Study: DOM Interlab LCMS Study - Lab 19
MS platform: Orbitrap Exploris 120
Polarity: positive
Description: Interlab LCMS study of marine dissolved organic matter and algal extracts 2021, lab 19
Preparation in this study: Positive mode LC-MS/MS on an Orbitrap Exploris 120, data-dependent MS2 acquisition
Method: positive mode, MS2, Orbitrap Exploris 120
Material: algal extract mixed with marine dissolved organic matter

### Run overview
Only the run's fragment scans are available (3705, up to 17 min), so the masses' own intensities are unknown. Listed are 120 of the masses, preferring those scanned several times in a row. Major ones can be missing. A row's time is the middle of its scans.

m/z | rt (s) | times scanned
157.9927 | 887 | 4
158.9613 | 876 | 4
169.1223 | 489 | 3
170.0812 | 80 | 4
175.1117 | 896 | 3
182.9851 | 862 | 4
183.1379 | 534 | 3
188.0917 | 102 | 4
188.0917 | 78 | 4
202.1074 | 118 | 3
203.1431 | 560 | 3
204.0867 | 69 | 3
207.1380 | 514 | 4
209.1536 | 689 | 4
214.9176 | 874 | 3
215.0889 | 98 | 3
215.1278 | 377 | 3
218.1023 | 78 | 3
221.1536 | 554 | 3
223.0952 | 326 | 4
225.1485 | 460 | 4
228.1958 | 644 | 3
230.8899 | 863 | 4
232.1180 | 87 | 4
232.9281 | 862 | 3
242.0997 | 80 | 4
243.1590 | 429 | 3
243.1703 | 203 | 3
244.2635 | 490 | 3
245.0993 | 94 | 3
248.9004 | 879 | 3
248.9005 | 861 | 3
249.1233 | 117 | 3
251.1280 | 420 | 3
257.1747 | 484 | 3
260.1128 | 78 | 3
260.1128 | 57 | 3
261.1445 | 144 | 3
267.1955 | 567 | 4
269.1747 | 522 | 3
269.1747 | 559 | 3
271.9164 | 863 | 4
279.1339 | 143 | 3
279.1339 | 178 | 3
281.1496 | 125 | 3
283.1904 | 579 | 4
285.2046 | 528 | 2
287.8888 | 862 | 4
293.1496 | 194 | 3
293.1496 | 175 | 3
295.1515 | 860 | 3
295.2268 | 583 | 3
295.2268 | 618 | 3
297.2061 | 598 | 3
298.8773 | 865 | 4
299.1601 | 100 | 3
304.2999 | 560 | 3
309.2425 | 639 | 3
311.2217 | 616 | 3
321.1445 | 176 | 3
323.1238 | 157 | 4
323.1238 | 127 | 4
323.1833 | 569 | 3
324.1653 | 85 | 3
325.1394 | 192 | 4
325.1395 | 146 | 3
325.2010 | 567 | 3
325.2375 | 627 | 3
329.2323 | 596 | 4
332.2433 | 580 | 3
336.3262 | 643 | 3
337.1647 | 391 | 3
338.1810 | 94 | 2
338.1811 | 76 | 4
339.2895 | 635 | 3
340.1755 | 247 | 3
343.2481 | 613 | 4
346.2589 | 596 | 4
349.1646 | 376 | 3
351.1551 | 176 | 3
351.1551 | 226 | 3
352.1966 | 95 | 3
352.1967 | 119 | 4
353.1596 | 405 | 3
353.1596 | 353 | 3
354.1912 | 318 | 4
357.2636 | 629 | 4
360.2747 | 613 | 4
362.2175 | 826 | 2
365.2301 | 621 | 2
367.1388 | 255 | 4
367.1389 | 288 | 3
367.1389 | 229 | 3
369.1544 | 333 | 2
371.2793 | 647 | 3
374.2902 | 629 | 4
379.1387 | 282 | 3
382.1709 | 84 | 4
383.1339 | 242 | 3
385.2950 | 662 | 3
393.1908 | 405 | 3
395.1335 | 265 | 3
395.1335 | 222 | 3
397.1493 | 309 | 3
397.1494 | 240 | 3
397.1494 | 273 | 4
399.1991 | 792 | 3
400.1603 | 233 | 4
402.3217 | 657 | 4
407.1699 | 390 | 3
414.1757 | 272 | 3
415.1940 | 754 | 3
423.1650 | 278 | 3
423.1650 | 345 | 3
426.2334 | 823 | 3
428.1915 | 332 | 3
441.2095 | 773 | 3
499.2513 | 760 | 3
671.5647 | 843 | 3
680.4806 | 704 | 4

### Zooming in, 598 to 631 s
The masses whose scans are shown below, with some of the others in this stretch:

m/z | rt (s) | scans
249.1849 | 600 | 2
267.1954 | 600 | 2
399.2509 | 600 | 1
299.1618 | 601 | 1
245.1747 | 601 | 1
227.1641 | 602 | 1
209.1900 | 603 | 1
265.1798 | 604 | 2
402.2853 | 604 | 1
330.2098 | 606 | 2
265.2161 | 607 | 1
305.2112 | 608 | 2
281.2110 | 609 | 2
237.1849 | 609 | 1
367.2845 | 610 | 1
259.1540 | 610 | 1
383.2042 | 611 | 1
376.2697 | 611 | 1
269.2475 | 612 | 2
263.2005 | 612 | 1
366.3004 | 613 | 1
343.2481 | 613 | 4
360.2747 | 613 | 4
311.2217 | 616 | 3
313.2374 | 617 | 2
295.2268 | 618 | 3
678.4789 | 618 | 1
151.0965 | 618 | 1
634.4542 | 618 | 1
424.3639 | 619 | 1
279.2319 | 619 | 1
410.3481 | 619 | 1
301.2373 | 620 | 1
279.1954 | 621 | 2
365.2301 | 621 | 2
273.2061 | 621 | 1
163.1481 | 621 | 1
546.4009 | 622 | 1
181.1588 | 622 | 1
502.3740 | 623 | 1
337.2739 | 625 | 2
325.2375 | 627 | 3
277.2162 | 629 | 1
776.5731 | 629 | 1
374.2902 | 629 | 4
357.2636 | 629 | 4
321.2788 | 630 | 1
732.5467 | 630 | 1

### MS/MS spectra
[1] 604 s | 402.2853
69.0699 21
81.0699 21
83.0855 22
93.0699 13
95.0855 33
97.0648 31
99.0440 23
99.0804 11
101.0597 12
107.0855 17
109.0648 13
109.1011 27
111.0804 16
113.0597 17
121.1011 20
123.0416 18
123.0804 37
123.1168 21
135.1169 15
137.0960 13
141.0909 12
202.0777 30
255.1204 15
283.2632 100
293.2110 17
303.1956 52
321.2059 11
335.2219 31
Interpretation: C21H40NO6+; most likely C21H36O6 as [M+NH4]+. No structure assigned. Estimated probability 0.98.
Peaks: 69.0699 = C5H9+; 81.0699 = C6H9+; 83.0855 = C6H11+; 93.0699 = C7H9+; 95.0855 = C7H11+; 97.0648 = C6H9O+; 99.0440 = C5H7O2+; 99.0804 = C6H11O+; 101.0597 = C5H9O2+; 107.0855 = C8H11+; 109.0648 = C7H9O+; 109.1011 = C8H13+; 111.0804 = C7H11O+; 113.0597 = C6H9O2+; 123.1168 = C9H15+; 135.1169 = C10H15+; 137.0960 = C9H13O+; 141.0909 = C8H13O2+; 283.2632 = C18H35O2+; 293.2110 = C18H29O3+; 303.1956 = C19H27O3+; 321.2059 = C19H29O4+; 335.2219 = C20H31O4+

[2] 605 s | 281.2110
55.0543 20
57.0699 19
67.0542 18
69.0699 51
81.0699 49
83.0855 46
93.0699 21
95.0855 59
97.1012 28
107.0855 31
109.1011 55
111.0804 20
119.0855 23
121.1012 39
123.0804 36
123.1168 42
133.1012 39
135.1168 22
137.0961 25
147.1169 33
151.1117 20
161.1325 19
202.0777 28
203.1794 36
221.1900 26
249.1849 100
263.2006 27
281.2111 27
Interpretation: Ion formula C17H29O3+; adduct and structure open. Estimated probability 1.00.
Peaks: 55.0543 = C4H7+; 57.0699 = C4H9+; 67.0542 = C5H7+; 69.0699 = C5H9+; 81.0699 = C6H9+; 83.0855 = C6H11+; 93.0699 = C7H9+; 95.0855 = C7H11+; 97.1012 = C7H13+; 107.0855 = C8H11+; 109.1011 = C8H13+; 111.0804 = C7H11O+; 119.0855 = C9H11+; 123.1168 = C9H15+; 133.1012 = C10H13+; 135.1168 = C10H15+; 137.0961 = C9H13O+; 147.1169 = C11H15+; 151.1117 = C10H15O+; 161.1325 = C12H17+; 203.1794 = C15H23+ (loss of C2H6O3); 221.1900 = C15H25O+ (loss of C2H4O2); 249.1849 = C16H25O2+ (loss of CH4O); 263.2006 = C17H27O2+ (loss of H2O); 281.2111 = C17H29O3+ precursor

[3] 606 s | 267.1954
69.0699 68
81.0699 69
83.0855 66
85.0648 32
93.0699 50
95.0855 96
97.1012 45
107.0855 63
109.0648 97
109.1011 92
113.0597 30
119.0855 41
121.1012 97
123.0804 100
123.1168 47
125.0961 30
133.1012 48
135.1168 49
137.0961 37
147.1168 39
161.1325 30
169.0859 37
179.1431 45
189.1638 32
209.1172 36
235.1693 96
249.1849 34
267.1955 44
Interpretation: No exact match. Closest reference: b-Caryophyllene oxide, C=C1CCC2OC2(C)CCC2C1CC2(C)C ([M+H]+ 221.1900), shifted by +46.0055 (+CH2O2). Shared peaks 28, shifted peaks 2. So [M+H]+ of C16H26O3. Treat the relationship as a lead only.
Peaks: 69.0699 = C5H9+; 81.0699 = C6H9+; 83.0855 = C6H11+; 85.0648 = C5H9O+; 93.0699 = C7H9+; 95.0855 = C7H11+; 97.1012 = C7H13+; 107.0855 = C8H11+; 109.0648 = C7H9O+; 109.1011 = C8H13+; 113.0597 = C6H9O2+; 119.0855 = C9H11+; 123.1168 = C9H15+; 125.0961 = C8H13O+; 133.1012 = C10H13+; 135.1168 = C10H15+; 137.0961 = C9H13O+; 147.1168 = C11H15+; 161.1325 = C12H17+; 169.0859 = C9H13O3+ (loss of C7H14); 249.1849 = C16H25O2+ (loss of H2O); 267.1955 = C16H27O3+ precursor

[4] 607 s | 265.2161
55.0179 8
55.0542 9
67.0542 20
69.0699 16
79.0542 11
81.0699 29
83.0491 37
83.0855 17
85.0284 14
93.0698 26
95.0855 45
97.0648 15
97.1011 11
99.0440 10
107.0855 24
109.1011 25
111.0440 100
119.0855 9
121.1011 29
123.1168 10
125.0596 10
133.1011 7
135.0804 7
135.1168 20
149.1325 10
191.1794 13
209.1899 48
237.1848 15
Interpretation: Ion formula C17H29O2+; adduct and structure open. Estimated probability 1.00.
Peaks: 55.0179 = C3H3O+; 55.0542 = C4H7+; 67.0542 = C5H7+; 69.0699 = C5H9+; 79.0542 = C6H7+; 81.0699 = C6H9+; 83.0491 = C5H7O+; 83.0855 = C6H11+; 85.0284 = C4H5O2+; 93.0698 = C7H9+; 95.0855 = C7H11+; 97.0648 = C6H9O+; 97.1011 = C7H13+; 99.0440 = C5H7O2+; 107.0855 = C8H11+; 109.1011 = C8H13+; 111.0440 = C6H7O2+; 119.0855 = C9H11+; 123.1168 = C9H15+; 125.0596 = C7H9O2+; 133.1011 = C10H13+; 135.0804 = C9H11O+; 135.1168 = C10H15+; 149.1325 = C11H17+; 191.1794 = C14H23+ (loss of C3H6O2); 209.1899 = C14H25O+ (loss of C3H4O); 237.1848 = C15H25O2+ (loss of C2H4)

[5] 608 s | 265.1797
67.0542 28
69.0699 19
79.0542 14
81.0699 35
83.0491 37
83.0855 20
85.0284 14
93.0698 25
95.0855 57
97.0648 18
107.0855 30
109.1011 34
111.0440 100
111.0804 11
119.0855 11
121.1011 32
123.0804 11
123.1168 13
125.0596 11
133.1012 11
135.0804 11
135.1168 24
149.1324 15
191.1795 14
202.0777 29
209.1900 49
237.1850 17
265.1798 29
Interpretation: Ion formula C16H25O3+; adduct and structure open. Estimated probability 0.99.
Peaks: 67.0542 = C5H7+; 69.0699 = C5H9+; 79.0542 = C6H7+; 81.0699 = C6H9+; 83.0491 = C5H7O+; 83.0855 = C6H11+; 85.0284 = C4H5O2+; 93.0698 = C7H9+; 95.0855 = C7H11+; 97.0648 = C6H9O+; 107.0855 = C8H11+; 109.1011 = C8H13+; 111.0440 = C6H7O2+; 111.0804 = C7H11O+; 119.0855 = C9H11+; 123.1168 = C9H15+; 125.0596 = C7H9O2+; 133.1012 = C10H13+; 135.0804 = C9H11O+; 135.1168 = C10H15+; 149.1324 = C11H17+; 191.1795 = C14H23+ (loss of C2H2O3); 209.1900 = C14H25O+ (loss of C2O2); 237.1850 = C15H25O2+ (loss of CO); 265.1798 = C16H25O3+ precursor

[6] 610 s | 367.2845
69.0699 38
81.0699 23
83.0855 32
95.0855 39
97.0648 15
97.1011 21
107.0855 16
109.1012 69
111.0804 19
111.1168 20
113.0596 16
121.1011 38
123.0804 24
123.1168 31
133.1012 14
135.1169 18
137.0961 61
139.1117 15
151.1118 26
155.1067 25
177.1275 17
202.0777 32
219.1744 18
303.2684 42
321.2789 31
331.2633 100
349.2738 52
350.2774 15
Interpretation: Ion formula C22H39O4+; adduct and structure open. Estimated probability 0.98.
Peaks: 69.0699 = C5H9+; 81.0699 = C6H9+; 83.0855 = C6H11+; 95.0855 = C7H11+; 97.0648 = C6H9O+; 97.1011 = C7H13+; 107.0855 = C8H11+; 109.1012 = C8H13+; 111.0804 = C7H11O+; 111.1168 = C8H15+; 113.0596 = C6H9O2+; 123.1168 = C9H15+; 133.1012 = C10H13+; 135.1169 = C10H15+; 137.0961 = C9H13O+; 139.1117 = C9H15O+; 151.1118 = C10H15O+; 155.1067 = C9H15O2+; 177.1275 = C12H17O+; 219.1744 = C15H23O+; 303.2684 = C21H35O+ (loss of CH2O2 + H2O); 321.2789 = C21H37O2+ (loss of CH2O2); 331.2633 = C22H35O2+ (loss of 2 H2O); 349.2738 = C22H37O3+ (loss of H2O)

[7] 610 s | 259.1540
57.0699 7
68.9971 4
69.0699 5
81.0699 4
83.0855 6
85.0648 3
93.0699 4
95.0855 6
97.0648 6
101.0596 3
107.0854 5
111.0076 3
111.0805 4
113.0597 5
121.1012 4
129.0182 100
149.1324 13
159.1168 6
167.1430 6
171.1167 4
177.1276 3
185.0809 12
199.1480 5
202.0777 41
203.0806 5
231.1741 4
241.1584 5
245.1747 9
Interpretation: C13H23O5+; most likely C13H22O5 as [M+H]+. No structure assigned. Estimated probability 0.90.
Peaks: 57.0699 = C4H9+; 69.0699 = C5H9+; 81.0699 = C6H9+; 83.0855 = C6H11+; 95.0855 = C7H11+; 97.0648 = C6H9O+; 107.0854 = C8H11+; 113.0597 = C6H9O2+; 129.0182 = C5H5O4+; 149.1324 = C11H17+; 159.1168 = C12H15+; 167.1430 = C11H19O+ (loss of C2H4O4); 185.0809 = C9H13O4+ (loss of C4H10O)

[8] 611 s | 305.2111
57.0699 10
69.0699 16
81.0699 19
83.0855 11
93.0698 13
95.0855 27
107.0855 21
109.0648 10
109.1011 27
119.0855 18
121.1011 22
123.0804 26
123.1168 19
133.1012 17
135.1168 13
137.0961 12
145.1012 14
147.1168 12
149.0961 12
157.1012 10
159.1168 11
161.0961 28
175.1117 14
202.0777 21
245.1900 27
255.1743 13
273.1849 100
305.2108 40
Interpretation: Ion formula C19H29O3+; adduct and structure open. Estimated probability 1.00.
Candidates for C19H28O3 [M+H]+, with the chance of each: CCC=CC=C1C(=O)C=CC1CCCCCCCC(=O)OC, p=0.24; other, p=0.76
Peaks: 57.0699 = C4H9+; 69.0699 = C5H9+; 81.0699 = C6H9+; 83.0855 = C6H11+; 93.0698 = C7H9+; 95.0855 = C7H11+; 107.0855 = C8H11+; 109.0648 = C7H9O+; 109.1011 = C8H13+; 119.0855 = C9H11+; 123.1168 = C9H15+; 133.1012 = C10H13+; 135.1168 = C10H15+; 137.0961 = C9H13O+; 145.1012 = C11H13+; 147.1168 = C11H15+; 149.0961 = C10H13O+; 157.1012 = C12H13+; 159.1168 = C12H15+; 161.0961 = C11H13O+; 175.1117 = C12H15O+; 245.1900 = C17H25O+ (loss of C2H4O2); 255.1743 = C18H23O+; 273.1849 = C18H25O2+ (loss of CH4O); 305.2108 = C19H29O3+ precursor

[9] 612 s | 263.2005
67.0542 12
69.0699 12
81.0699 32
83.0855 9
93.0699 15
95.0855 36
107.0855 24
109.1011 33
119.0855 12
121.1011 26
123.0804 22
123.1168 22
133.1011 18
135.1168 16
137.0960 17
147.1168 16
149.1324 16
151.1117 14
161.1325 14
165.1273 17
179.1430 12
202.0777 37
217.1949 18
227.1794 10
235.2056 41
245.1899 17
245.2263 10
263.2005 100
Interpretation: Ion formula C17H27O2+; adduct and structure open. Estimated probability 1.00.
Peaks: 67.0542 = C5H7+; 69.0699 = C5H9+; 81.0699 = C6H9+; 83.0855 = C6H11+; 93.0699 = C7H9+; 95.0855 = C7H11+; 107.0855 = C8H11+; 109.1011 = C8H13+; 119.0855 = C9H11+; 123.1168 = C9H15+; 133.1011 = C10H13+; 135.1168 = C10H15+; 137.0960 = C9H13O+; 147.1168 = C11H15+; 149.1324 = C11H17+; 151.1117 = C10H15O+; 161.1325 = C12H17+; 165.1273 = C11H17O+ (loss of C6H10O); 179.1430 = C12H19O+ (loss of C5H8O); 217.1949 = C16H25+ (loss of CH2O2); 227.1794 = C17H23+ (loss of 2 H2O); 235.2056 = C16H27O+ (loss of CO); 245.1899 = C17H25O+ (loss of H2O); 263.2005 = C17H27O2+ precursor

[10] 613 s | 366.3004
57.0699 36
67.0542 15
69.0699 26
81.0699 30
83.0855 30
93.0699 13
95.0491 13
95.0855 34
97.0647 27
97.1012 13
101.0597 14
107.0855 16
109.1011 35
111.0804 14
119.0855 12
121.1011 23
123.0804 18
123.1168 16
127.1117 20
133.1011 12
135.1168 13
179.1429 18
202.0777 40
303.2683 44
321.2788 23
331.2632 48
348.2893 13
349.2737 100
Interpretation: Ion formula C22H40NO3+; adduct and structure open. Estimated probability 1.00.
Peaks: 57.0699 = C4H9+; 67.0542 = C5H7+; 69.0699 = C5H9+; 81.0699 = C6H9+; 83.0855 = C6H11+; 93.0699 = C7H9+; 95.0491 = C6H7O+; 95.0855 = C7H11+; 97.0647 = C6H9O+; 97.1012 = C7H13+; 101.0597 = C5H9O2+; 107.0855 = C8H11+; 109.1011 = C8H13+; 111.0804 = C7H11O+; 119.0855 = C9H11+; 123.1168 = C9H15+; 127.1117 = C8H15O+; 133.1011 = C10H13+; 135.1168 = C10H15+; 179.1429 = C12H19O+; 303.2683 = C21H35O+ (loss of CH5NO2); 321.2788 = C21H37O2+ (loss of CH3NO); 331.2632 = C22H35O2+ (loss of H2O + NH3); 348.2893 = C22H38NO2+ (loss of H2O); 349.2737 = C22H37O3+ (loss of NH3)

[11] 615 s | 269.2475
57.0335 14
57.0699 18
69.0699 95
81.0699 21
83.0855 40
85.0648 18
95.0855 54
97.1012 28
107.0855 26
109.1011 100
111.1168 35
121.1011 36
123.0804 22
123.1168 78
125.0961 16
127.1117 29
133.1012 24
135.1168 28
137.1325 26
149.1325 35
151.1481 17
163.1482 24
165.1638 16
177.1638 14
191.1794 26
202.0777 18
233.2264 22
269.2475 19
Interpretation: C17H33O2+; most likely C17H32O2 as [M+H]+. No structure assigned. Estimated probability 0.84.
Candidates for C17H32O2 [M+H]+, with the chance of each: CC(O)CC1C(C)(O)CCC2C(C)(C)CCCC21C, p=0.16; other, p=0.84
Peaks: 57.0335 = C3H5O+; 57.0699 = C4H9+; 69.0699 = C5H9+; 81.0699 = C6H9+; 83.0855 = C6H11+; 85.0648 = C5H9O+; 95.0855 = C7H11+; 97.1012 = C7H13+; 107.0855 = C8H11+; 109.1011 = C8H13+; 111.1168 = C8H15+; 123.1168 = C9H15+; 125.0961 = C8H13O+; 127.1117 = C8H15O+; 133.1012 = C10H13+; 135.1168 = C10H15+; 137.1325 = C10H17+; 151.1481 = C11H19+; 165.1638 = C12H21+; 191.1794 = C14H23+; 233.2264 = C17H29+ (loss of 2 H2O); 269.2475 = C17H33O2+ precursor

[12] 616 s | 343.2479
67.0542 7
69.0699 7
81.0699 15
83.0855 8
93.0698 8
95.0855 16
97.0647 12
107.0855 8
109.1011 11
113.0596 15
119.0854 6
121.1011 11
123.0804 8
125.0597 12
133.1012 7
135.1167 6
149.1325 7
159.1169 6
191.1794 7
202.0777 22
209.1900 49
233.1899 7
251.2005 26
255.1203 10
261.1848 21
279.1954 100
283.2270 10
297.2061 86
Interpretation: C19H35O5+; most likely C19H34O5 as [M+H]+. No structure assigned. Estimated probability 0.92.
Peaks: 67.0542 = C5H7+; 69.0699 = C5H9+; 81.0699 = C6H9+; 83.0855 = C6H11+; 93.0698 = C7H9+; 95.0855 = C7H11+; 97.0647 = C6H9O+; 107.0855 = C8H11+; 109.1011 = C8H13+; 113.0596 = C6H9O2+; 119.0854 = C9H11+; 125.0597 = C7H9O2+; 133.1012 = C10H13+; 135.1167 = C10H15+; 149.1325 = C11H17+; 159.1169 = C12H15+; 191.1794 = C14H23+; 209.1900 = C14H25O+; 233.1899 = C16H25O+; 251.2005 = C16H27O2+ (loss of C3H8O3); 261.1848 = C17H25O2+; 279.1954 = C17H27O3+; 283.2270 = C17H31O3+ (loss of C2H4O2); 297.2061 = C17H29O4+ (loss of C2H6O)

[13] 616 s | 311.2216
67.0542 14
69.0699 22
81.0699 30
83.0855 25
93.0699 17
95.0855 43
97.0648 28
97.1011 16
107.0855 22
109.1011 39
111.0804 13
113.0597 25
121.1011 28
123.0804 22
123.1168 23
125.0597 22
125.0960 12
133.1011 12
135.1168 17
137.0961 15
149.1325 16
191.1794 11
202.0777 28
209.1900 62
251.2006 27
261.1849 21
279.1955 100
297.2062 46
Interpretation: Ion formula C18H31O4+; adduct and structure open. Estimated probability 1.00.
Peaks: 67.0542 = C5H7+; 69.0699 = C5H9+; 81.0699 = C6H9+; 83.0855 = C6H11+; 93.0699 = C7H9+; 95.0855 = C7H11+; 97.0648 = C6H9O+; 97.1011 = C7H13+; 107.0855 = C8H11+; 109.1011 = C8H13+; 111.0804 = C7H11O+; 113.0597 = C6H9O2+; 123.1168 = C9H15+; 125.0597 = C7H9O2+; 125.0960 = C8H13O+; 133.1011 = C10H13+; 135.1168 = C10H15+; 137.0961 = C9H13O+; 149.1325 = C11H17+; 191.1794 = C14H23+; 209.1900 = C14H25O+; 251.2006 = C16H27O2+ (loss of C2H4O2); 261.1849 = C17H25O2+; 279.1955 = C17H27O3+ (loss of CH4O); 297.2062 = C17H29O4+ (loss of CH2)

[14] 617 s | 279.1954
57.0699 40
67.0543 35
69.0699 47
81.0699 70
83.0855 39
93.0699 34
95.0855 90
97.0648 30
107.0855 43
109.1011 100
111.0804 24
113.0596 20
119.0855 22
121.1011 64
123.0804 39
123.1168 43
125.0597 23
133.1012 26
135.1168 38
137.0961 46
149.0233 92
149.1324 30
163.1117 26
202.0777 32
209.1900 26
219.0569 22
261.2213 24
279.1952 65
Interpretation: Ion formula C17H27O3+; adduct and structure open. Estimated probability 0.99.
Peaks: 57.0699 = C4H9+; 67.0543 = C5H7+; 69.0699 = C5H9+; 81.0699 = C6H9+; 83.0855 = C6H11+; 93.0699 = C7H9+; 95.0855 = C7H11+; 97.0648 = C6H9O+; 107.0855 = C8H11+; 109.1011 = C8H13+; 111.0804 = C7H11O+; 113.0596 = C6H9O2+; 119.0855 = C9H11+; 123.1168 = C9H15+; 125.0597 = C7H9O2+; 133.1012 = C10H13+; 135.1168 = C10H15+; 137.0961 = C9H13O+; 149.1324 = C11H17+; 163.1117 = C11H15O+; 209.1900 = C14H25O+ (loss of C3H2O2); 279.1952 = C17H27O3+ precursor

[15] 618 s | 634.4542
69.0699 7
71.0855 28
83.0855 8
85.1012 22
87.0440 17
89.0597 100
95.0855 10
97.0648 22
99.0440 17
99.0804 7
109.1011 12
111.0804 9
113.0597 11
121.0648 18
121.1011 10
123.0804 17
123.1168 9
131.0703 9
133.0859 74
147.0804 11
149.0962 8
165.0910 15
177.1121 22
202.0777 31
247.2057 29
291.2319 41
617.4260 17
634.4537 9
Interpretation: Ion formula C33H64NO10+; adduct and structure open. Estimated probability 1.00. Likely class: Phenol ethers.
Peaks: 69.0699 = C5H9+; 71.0855 = C5H11+; 83.0855 = C6H11+; 85.1012 = C6H13+; 87.0440 = C4H7O2+; 89.0597 = C4H9O2+; 95.0855 = C7H11+; 97.0648 = C6H9O+; 99.0440 = C5H7O2+; 99.0804 = C6H11O+; 109.1011 = C8H13+; 111.0804 = C7H11O+; 113.0597 = C6H9O2+; 121.0648 = C8H9O+; 123.1168 = C9H15+; 131.0703 = C6H11O3+; 133.0859 = C6H13O3+; 147.0804 = C10H11O+; 149.0962 = C10H13O+; 165.0910 = C10H13O2+; 177.1121 = C8H17O4+; 247.2057 = C17H27O+; 291.2319 = C19H31O2+; 617.4260 = C33H61O10+ (loss of NH3); 634.4537 = C33H64NO10+ precursor

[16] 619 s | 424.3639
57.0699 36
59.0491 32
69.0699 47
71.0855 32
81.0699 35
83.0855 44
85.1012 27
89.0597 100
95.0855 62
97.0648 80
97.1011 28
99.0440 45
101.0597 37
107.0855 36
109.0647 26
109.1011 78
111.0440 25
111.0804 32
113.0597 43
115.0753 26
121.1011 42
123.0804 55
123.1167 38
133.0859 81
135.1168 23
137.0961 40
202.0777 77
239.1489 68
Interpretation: Tentatively Laureth-5, CCCCCCCCCCCCOCCOCCOCCOCCOCCO or a related isomer (C22H46O6, [M+NH4]+). A better scan would help confirm this. Estimated probability 0.56.
Peaks: 57.0699 = C4H9+; 59.0491 = C3H7O+; 69.0699 = C5H9+; 71.0855 = C5H11+; 81.0699 = C6H9+; 83.0855 = C6H11+; 85.1012 = C6H13+; 95.0855 = C7H11+; 97.0648 = C6H9O+; 97.1011 = C7H13+; 99.0440 = C5H7O2+; 101.0597 = C5H9O2+; 107.0855 = C8H11+; 109.0647 = C7H9O+; 109.1011 = C8H13+; 111.0440 = C6H7O2+; 111.0804 = C7H11O+; 113.0597 = C6H9O2+; 115.0753 = C6H11O2+; 123.1167 = C9H15+; 135.1168 = C10H15+; 137.0961 = C9H13O+; 239.1489 = C10H23O6+

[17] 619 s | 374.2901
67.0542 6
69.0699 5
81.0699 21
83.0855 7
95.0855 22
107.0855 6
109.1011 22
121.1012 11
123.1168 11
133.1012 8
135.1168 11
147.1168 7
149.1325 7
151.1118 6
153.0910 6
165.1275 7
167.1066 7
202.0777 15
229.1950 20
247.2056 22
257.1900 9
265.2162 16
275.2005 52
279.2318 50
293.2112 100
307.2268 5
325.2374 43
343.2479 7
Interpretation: C20H40NO5+; most likely C20H36O5 as [M+NH4]+. No structure assigned. Estimated probability 0.97.
Peaks: 67.0542 = C5H7+; 69.0699 = C5H9+; 81.0699 = C6H9+; 83.0855 = C6H11+; 95.0855 = C7H11+; 107.0855 = C8H11+; 109.1011 = C8H13+; 123.1168 = C9H15+; 133.1012 = C10H13+; 135.1168 = C10H15+; 147.1168 = C11H15+; 149.1325 = C11H17+; 151.1118 = C10H15O+; 153.0910 = C9H13O2+; 165.1275 = C11H17O+; 167.1066 = C10H15O2+; 229.1950 = C17H25+; 247.2056 = C17H27O+; 257.1900 = C18H25O+; 265.2162 = C17H29O2+; 275.2005 = C18H27O2+; 279.2318 = C18H31O2+; 293.2112 = C18H29O3+; 307.2268 = C19H31O3+; 325.2374 = C19H33O4+; 343.2479 = C19H35O5+ (loss of CH5N)

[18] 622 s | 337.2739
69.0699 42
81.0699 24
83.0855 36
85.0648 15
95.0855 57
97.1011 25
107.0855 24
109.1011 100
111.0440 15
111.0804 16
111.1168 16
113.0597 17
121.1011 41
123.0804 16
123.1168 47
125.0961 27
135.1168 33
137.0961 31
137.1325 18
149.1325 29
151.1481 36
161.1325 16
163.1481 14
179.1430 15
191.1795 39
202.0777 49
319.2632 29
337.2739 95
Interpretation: Ion formula C21H37O3+; adduct and structure open. Estimated probability 0.98.
Peaks: 69.0699 = C5H9+; 81.0699 = C6H9+; 83.0855 = C6H11+; 85.0648 = C5H9O+; 95.0855 = C7H11+; 97.1011 = C7H13+; 107.0855 = C8H11+; 109.1011 = C8H13+; 111.0440 = C6H7O2+; 111.0804 = C7H11O+; 111.1168 = C8H15+; 113.0597 = C6H9O2+; 123.1168 = C9H15+; 125.0961 = C8H13O+; 135.1168 = C10H15+; 137.0961 = C9H13O+; 137.1325 = C10H17+; 149.1325 = C11H17+; 151.1481 = C11H19+; 161.1325 = C12H17+; 163.1481 = C12H19+; 179.1430 = C12H19O+; 191.1795 = C14H23+; 319.2632 = C21H35O2+ (loss of H2O); 337.2739 = C21H37O3+ precursor

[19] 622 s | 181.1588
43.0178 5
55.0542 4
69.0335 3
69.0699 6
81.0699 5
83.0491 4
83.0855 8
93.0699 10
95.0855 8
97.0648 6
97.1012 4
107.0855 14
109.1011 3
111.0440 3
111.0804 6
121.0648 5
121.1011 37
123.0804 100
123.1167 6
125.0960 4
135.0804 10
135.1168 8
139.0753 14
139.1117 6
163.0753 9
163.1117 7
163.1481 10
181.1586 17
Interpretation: Ion formula C12H21O+; adduct and structure open. Estimated probability 1.00.
Peaks: 43.0178 = C2H3O+; 69.0699 = C5H9+; 81.0699 = C6H9+; 83.0855 = C6H11+ (loss of C6H10O); 93.0699 = C7H9+ (loss of C5H12O); 95.0855 = C7H11+ (loss of C5H10O); 97.0648 = C6H9O+ (loss of C6H12); 107.0855 = C8H11+ (loss of C4H10O); 111.0804 = C7H11O+ (loss of C5H10); 123.1167 = C9H15+ (loss of C3H6O); 135.1168 = C10H15+ (loss of C2H6O); 139.1117 = C9H15O+ (loss of C3H6); 163.1481 = C12H19+ (loss of H2O); 181.1586 = C12H21O+ precursor

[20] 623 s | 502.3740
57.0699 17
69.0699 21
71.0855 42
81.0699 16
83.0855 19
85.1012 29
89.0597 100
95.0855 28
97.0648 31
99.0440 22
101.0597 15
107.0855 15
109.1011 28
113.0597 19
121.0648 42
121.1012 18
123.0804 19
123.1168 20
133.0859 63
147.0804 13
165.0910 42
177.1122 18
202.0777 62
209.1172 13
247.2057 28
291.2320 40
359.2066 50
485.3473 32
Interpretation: C27H52NO7+; most likely C27H48O7 as [M+NH4]+. No structure assigned. A better scan would help confirm this. Estimated probability 0.70.
Candidates for C27H48O7 [M+NH4]+, with the chance of each: CCCCCCCCCc1ccc(OCCOCCOCCOCCOCCOCCO)cc1, p=0.24; other, p=0.76
Peaks: 57.0699 = C4H9+; 69.0699 = C5H9+; 71.0855 = C5H11+; 81.0699 = C6H9+; 83.0855 = C6H11+; 85.1012 = C6H13+; 95.0855 = C7H11+; 97.0648 = C6H9O+; 99.0440 = C5H7O2+; 101.0597 = C5H9O2+; 107.0855 = C8H11+; 109.1011 = C8H13+; 113.0597 = C6H9O2+; 121.0648 = C8H9O+; 123.1168 = C9H15+; 147.0804 = C10H11O+; 165.0910 = C10H13O2+; 209.1172 = C12H17O3+; 247.2057 = C17H27O+; 359.2066 = C18H31O7+; 485.3473 = C27H49O7+ (loss of NH3)

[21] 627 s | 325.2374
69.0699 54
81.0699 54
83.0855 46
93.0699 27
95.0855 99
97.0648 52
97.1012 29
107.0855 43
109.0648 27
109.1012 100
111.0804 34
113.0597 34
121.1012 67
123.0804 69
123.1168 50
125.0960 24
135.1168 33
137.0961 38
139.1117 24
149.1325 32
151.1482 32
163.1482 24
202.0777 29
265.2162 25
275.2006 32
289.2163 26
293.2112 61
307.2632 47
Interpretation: Ion formula C19H33O4+; adduct and structure open. Estimated probability 1.00.
Peaks: 69.0699 = C5H9+; 81.0699 = C6H9+; 83.0855 = C6H11+; 93.0699 = C7H9+; 95.0855 = C7H11+; 97.0648 = C6H9O+; 97.1012 = C7H13+; 107.0855 = C8H11+; 109.0648 = C7H9O+; 109.1012 = C8H13+; 111.0804 = C7H11O+; 113.0597 = C6H9O2+; 123.1168 = C9H15+; 125.0960 = C8H13O+; 135.1168 = C10H15+; 137.0961 = C9H13O+; 139.1117 = C9H15O+; 149.1325 = C11H17+; 151.1482 = C11H19+; 163.1482 = C12H19+; 265.2162 = C17H29O2+ (loss of C2H4O2); 275.2006 = C18H27O2+; 289.2163 = C19H29O2+ (loss of 2 H2O); 293.2112 = C18H29O3+ (loss of CH4O)

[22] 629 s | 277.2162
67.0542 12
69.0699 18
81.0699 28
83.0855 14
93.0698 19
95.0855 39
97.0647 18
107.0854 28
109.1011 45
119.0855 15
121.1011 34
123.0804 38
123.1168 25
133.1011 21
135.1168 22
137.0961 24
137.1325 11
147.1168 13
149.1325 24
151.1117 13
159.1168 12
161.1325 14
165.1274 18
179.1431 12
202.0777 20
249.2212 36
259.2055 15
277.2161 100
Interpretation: Ion formula C18H29O2+; adduct and structure open. Estimated probability 1.00.
Peaks: 67.0542 = C5H7+; 69.0699 = C5H9+; 81.0699 = C6H9+; 83.0855 = C6H11+; 93.0698 = C7H9+; 95.0855 = C7H11+; 97.0647 = C6H9O+; 107.0854 = C8H11+; 109.1011 = C8H13+; 119.0855 = C9H11+; 123.1168 = C9H15+; 133.1011 = C10H13+; 135.1168 = C10H15+; 137.0961 = C9H13O+; 137.1325 = C10H17+; 147.1168 = C11H15+; 149.1325 = C11H17+; 151.1117 = C10H15O+; 159.1168 = C12H15+; 161.1325 = C12H17+; 165.1274 = C11H17O+; 179.1431 = C12H19O+ (loss of C6H10O); 249.2212 = C17H29O+ (loss of CO); 259.2055 = C18H27O+ (loss of H2O); 277.2161 = C18H29O2+ precursor

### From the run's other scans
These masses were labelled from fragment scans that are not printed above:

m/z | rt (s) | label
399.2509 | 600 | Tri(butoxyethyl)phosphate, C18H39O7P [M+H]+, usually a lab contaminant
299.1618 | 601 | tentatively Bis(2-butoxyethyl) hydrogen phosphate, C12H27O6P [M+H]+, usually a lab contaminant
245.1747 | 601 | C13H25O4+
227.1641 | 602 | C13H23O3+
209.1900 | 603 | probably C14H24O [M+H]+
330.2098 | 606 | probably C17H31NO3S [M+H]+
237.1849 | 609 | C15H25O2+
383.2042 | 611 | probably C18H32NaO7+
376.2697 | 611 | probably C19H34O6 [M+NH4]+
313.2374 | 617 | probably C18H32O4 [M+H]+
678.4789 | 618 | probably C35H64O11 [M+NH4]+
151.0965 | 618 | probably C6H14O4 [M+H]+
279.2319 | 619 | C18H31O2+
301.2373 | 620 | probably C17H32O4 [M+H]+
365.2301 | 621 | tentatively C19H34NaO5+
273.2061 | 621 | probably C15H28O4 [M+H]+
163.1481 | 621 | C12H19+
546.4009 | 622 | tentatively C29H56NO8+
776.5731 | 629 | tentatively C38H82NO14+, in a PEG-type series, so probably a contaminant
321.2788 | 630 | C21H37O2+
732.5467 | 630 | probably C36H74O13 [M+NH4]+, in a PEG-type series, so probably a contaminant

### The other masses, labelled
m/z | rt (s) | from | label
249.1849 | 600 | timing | probably [M+H-H2O]+ of the molecule that gives 267.1954 (C16H26O3)
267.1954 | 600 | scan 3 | probably C16H26O3 [M+H]+
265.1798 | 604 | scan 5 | C16H25O3+
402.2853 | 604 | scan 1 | probably C21H36O6 [M+NH4]+
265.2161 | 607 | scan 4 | C17H29O2+
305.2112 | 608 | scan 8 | C19H29O3+
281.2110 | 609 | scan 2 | C17H29O3+
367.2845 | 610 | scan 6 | C22H39O4+
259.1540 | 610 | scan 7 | probably C13H22O5 [M+H]+
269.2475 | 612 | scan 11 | probably C17H32O2 [M+H]+
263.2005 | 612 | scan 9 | C17H27O2+
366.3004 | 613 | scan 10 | C22H40NO3+
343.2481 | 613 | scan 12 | probably C19H34O5 [M+H]+
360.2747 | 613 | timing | probably [M+NH4]+ of the molecule that gives 343.2481 (C19H34O5)
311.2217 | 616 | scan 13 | C18H31O4+
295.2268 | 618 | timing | probably [M+H-H2O]+ of the molecule that gives 313.2374 (C18H32O4)
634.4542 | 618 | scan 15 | C33H64NO10+
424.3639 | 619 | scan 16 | tentatively Laureth-5 or an isomer, C22H46O6 [M+NH4]+, usually a lab contaminant
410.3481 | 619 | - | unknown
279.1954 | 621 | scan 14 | C17H27O3+
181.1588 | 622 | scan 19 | C12H21O+
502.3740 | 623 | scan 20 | probably C27H48O7 [M+NH4]+
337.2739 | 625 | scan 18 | C21H37O3+
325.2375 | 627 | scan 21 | C19H33O4+
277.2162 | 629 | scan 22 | C18H29O2+
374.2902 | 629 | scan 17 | probably C20H36O5 [M+NH4]+
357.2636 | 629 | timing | probably [M+H]+ of the molecule that gives 374.2902 (C20H36O5)

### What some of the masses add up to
- At 600 s, 2 masses probably come from one molecule, C16H26O3: 267.1954 [M+H]+ and 249.1849 [M+H-H2O]+.
- At 613 s, 2 masses probably come from one molecule, C19H34O5: 343.2481 [M+H]+ and 360.2747 [M+NH4]+.
- At 617 s, 2 masses probably come from one molecule, C18H32O4: 313.2374 [M+H]+ and 295.2268 [M+H-H2O]+.
- At 629 s, 2 masses probably come from one molecule, C20H36O5: 374.2902 [M+NH4]+ and 357.2636 [M+H]+.